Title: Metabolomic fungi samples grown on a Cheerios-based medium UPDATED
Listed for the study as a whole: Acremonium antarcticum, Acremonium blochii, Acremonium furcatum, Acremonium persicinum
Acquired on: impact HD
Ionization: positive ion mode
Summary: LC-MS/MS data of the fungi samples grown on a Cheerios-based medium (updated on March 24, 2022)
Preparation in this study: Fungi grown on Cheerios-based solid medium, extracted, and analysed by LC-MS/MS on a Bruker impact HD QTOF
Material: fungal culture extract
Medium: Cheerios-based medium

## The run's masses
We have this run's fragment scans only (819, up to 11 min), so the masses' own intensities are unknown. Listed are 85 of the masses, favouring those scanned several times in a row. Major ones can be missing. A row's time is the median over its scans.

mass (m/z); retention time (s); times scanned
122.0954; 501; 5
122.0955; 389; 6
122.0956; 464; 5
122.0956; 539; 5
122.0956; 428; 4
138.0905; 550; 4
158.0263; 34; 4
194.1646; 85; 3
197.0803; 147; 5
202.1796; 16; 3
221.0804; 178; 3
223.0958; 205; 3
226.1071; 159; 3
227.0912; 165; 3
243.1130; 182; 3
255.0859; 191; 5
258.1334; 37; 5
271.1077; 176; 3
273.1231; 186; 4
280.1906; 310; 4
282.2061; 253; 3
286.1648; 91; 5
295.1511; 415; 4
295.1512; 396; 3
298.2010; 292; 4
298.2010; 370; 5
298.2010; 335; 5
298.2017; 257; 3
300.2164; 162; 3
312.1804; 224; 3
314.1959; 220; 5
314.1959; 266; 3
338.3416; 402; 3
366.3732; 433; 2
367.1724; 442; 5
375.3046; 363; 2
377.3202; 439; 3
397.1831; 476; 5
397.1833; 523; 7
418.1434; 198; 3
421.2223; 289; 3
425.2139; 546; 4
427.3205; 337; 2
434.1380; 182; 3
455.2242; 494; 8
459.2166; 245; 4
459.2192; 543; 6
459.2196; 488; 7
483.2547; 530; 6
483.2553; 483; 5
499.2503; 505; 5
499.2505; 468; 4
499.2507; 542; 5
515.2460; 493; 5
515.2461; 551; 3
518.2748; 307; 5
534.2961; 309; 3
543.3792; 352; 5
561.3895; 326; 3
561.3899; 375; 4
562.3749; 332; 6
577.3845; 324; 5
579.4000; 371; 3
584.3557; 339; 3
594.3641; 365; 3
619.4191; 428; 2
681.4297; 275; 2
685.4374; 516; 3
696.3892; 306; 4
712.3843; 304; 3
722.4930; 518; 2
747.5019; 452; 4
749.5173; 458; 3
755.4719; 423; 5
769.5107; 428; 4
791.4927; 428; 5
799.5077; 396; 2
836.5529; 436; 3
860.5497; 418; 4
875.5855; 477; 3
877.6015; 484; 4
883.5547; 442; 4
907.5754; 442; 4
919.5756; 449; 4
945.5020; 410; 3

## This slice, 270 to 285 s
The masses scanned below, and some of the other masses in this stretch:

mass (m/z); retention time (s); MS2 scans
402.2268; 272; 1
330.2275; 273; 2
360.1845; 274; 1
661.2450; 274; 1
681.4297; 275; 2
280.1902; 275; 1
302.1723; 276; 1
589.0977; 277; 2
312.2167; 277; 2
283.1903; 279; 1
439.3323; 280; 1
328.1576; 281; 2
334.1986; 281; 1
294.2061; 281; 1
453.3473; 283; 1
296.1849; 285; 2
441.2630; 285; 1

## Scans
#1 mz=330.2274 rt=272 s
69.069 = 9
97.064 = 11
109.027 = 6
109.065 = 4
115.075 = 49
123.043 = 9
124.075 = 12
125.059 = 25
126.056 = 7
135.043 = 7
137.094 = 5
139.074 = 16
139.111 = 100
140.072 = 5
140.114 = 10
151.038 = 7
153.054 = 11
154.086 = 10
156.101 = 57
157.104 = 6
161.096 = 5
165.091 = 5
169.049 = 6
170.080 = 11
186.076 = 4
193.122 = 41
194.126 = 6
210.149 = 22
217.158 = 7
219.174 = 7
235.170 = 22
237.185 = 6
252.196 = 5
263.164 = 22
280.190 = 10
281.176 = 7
Tentative composition C17H32NO5+.

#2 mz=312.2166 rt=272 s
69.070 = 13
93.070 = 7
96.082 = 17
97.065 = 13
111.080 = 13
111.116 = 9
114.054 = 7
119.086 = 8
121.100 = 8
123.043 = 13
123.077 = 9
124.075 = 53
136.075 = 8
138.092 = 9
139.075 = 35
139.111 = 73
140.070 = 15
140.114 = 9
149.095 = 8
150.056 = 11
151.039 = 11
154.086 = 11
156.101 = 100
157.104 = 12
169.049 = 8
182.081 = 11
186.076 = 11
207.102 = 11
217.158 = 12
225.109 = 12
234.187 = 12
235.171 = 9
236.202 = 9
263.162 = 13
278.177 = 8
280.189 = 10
The ion is C17H30NO4+.

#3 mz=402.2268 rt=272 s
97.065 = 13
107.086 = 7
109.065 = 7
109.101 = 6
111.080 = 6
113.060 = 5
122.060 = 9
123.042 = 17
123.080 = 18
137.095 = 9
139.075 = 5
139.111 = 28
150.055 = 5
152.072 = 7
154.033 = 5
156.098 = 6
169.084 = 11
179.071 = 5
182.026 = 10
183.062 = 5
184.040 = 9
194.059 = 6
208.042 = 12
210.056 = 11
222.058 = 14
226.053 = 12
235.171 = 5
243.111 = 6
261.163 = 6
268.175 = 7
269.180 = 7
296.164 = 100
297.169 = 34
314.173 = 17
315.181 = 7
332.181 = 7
Tentative composition C23H32NO5+.

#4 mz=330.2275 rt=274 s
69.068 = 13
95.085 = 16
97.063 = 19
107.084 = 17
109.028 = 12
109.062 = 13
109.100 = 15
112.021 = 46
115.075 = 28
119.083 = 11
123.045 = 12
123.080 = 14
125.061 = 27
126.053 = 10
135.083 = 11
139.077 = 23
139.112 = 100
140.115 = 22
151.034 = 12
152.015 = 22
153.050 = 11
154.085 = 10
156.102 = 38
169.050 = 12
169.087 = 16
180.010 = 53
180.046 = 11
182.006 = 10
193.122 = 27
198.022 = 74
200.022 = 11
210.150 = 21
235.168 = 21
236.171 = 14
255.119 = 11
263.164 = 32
The ion is C17H32NO5+.

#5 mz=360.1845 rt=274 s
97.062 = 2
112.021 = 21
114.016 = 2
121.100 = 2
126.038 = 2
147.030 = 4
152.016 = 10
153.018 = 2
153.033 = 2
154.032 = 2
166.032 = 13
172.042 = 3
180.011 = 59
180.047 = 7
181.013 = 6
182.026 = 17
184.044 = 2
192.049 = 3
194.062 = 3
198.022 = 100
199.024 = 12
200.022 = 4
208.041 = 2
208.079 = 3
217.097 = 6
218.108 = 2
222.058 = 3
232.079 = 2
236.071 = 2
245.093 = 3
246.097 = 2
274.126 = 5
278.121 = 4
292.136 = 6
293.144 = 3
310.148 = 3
Tentative formulas, best first: C17H30NO5S+, score 0.11.

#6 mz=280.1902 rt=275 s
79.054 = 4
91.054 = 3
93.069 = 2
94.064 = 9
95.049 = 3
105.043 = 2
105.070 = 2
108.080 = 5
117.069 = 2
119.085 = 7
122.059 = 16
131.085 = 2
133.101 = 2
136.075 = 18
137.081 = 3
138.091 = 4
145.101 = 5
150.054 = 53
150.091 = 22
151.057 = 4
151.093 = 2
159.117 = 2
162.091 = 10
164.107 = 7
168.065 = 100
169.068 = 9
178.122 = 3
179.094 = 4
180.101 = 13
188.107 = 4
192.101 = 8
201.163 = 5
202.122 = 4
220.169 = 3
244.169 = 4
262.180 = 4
The ion is C16H26NO3+.

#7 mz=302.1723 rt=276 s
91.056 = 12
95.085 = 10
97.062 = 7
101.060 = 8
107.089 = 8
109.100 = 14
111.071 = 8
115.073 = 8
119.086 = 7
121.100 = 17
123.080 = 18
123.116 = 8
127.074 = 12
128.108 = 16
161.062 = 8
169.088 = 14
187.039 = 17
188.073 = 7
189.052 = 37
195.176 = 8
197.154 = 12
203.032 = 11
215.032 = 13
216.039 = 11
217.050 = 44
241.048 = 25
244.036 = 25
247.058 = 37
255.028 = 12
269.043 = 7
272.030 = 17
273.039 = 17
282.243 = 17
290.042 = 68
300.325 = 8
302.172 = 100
The ion is C16H25NNaO3+. This ion alone may not settle the call. Some main peaks are unassigned, so the spectrum may be mixed.

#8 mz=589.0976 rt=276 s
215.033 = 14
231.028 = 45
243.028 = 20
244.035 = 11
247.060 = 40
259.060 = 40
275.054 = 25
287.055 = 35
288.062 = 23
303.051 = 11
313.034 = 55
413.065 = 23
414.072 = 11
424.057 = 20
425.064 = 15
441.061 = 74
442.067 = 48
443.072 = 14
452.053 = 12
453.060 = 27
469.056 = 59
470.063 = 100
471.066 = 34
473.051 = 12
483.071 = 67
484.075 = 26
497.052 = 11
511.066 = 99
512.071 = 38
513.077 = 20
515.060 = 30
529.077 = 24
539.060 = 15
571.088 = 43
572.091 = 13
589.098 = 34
The ion is C30H21O13+. Class: Naphthopyrans.

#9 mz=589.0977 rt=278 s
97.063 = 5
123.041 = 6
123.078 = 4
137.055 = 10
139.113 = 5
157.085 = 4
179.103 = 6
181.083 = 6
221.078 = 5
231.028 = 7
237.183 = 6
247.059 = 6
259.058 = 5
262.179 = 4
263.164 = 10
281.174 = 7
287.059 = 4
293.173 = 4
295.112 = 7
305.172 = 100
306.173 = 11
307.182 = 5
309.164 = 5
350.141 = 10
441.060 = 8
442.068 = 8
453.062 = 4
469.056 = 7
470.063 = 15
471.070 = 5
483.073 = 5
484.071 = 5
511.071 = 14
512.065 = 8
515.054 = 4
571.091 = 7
The ion is C30H21O13+. This scan alone may not settle the call. Some main peaks are unassigned, so the spectrum may be mixed.

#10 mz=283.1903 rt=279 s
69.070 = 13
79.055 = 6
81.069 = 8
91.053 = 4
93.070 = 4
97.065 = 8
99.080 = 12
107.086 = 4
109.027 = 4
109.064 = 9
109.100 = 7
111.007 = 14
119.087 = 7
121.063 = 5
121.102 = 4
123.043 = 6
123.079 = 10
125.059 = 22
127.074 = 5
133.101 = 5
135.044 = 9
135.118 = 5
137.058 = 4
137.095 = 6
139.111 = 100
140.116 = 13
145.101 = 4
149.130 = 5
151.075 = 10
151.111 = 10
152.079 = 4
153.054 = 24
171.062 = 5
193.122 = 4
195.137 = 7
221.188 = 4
C16H27O4+; most likely C16H26O4 as [M+H]+. No structure assigned.

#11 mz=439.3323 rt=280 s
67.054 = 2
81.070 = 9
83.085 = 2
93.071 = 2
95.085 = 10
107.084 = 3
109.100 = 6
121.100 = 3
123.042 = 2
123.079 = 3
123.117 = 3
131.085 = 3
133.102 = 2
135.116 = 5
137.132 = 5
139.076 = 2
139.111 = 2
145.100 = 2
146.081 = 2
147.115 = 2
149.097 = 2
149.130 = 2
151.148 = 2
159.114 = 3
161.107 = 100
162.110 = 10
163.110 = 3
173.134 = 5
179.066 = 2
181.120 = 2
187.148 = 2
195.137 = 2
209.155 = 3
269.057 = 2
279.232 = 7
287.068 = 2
Small ions: 161.107 C10H13N2+, 109.100 C8H13+, 95.085 C7H11+, 81.070 C6H9+.

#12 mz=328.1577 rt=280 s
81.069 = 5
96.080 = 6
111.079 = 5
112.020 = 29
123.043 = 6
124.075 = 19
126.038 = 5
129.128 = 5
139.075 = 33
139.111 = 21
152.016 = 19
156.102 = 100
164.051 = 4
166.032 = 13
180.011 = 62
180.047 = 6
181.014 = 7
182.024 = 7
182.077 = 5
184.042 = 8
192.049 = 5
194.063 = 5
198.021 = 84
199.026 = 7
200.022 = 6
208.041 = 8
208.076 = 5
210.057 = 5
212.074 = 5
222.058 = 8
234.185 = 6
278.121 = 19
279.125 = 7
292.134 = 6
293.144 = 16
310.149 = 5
Tentative composition C16H26NO4S+.

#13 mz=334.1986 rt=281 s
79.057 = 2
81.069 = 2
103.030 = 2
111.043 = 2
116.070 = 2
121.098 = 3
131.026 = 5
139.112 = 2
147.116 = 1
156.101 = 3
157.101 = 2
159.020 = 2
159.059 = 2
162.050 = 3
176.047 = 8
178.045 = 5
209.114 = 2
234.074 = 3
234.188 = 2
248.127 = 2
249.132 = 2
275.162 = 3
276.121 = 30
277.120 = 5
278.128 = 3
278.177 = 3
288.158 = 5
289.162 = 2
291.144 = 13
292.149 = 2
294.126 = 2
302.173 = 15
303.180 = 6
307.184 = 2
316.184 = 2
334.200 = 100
Small ions: 139.112 C9H15O+, 116.070 C5H10NO2+, 81.069 C6H9+.

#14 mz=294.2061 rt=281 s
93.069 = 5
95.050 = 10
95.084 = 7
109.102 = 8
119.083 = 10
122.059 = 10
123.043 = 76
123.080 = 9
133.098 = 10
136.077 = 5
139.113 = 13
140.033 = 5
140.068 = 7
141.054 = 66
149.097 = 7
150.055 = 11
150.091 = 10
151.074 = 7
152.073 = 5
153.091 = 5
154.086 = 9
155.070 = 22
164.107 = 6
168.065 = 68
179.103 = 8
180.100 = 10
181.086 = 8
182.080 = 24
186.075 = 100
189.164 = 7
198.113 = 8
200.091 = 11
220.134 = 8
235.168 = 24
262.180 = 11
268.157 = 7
C17H28NO3+; most likely C17H27NO3 as [M+H]+. No structure assigned.

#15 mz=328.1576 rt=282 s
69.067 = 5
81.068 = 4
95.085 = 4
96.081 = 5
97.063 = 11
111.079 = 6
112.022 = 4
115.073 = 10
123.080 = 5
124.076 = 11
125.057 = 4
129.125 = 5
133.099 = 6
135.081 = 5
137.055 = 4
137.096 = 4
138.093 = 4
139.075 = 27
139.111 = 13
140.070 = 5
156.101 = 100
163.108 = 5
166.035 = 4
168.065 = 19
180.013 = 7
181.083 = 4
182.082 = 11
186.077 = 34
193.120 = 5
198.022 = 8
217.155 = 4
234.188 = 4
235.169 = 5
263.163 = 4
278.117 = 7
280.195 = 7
Tentative composition C16H26NO4S+.

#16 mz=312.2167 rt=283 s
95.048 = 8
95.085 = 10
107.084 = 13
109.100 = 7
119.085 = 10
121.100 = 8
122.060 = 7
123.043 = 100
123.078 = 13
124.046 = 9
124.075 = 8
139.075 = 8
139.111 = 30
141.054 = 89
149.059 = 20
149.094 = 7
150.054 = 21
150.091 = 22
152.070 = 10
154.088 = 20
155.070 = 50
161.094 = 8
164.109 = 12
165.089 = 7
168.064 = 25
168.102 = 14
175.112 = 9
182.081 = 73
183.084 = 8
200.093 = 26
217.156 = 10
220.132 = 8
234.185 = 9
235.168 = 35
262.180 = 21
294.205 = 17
C17H30NO4+; most likely C17H29NO4 as [M+H]+. No structure assigned.
Candidates for C17H29NO4 [M+H]+, with the chance of each: CCCCCCC(C)(O)C(=O)C1=CC(OC)(C(C)C)N=C1O 0.21; something else 0.79

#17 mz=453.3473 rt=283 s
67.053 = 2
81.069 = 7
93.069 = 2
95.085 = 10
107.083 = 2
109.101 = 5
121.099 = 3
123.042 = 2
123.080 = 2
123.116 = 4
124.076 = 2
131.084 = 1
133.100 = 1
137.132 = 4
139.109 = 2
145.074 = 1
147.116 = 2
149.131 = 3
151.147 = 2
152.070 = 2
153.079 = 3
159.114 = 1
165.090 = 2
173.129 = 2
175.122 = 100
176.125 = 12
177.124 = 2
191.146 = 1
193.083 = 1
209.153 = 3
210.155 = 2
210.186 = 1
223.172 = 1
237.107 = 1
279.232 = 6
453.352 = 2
Tentative composition C29H45N2O2+.

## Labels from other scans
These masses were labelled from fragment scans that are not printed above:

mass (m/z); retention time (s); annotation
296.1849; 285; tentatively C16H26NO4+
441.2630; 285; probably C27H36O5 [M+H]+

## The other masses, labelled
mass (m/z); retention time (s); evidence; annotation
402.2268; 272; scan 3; tentatively C23H32NO5+
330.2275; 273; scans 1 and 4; tentatively C17H32NO5+
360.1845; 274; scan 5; unknown
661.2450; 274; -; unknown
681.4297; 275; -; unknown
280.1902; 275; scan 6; C16H26NO3+
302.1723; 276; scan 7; probably C16H25NNaO3+ (the spectrum may be mixed)
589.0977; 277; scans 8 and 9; C30H21O13+
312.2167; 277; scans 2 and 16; probably C17H29NO4 [M+H]+
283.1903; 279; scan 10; probably C16H26O4 [M+H]+
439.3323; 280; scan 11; unknown
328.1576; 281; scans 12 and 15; tentatively C16H26NO4S+
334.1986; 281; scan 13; unknown
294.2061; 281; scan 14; probably C17H27NO3 [M+H]+
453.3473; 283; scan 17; tentatively C29H45N2O2+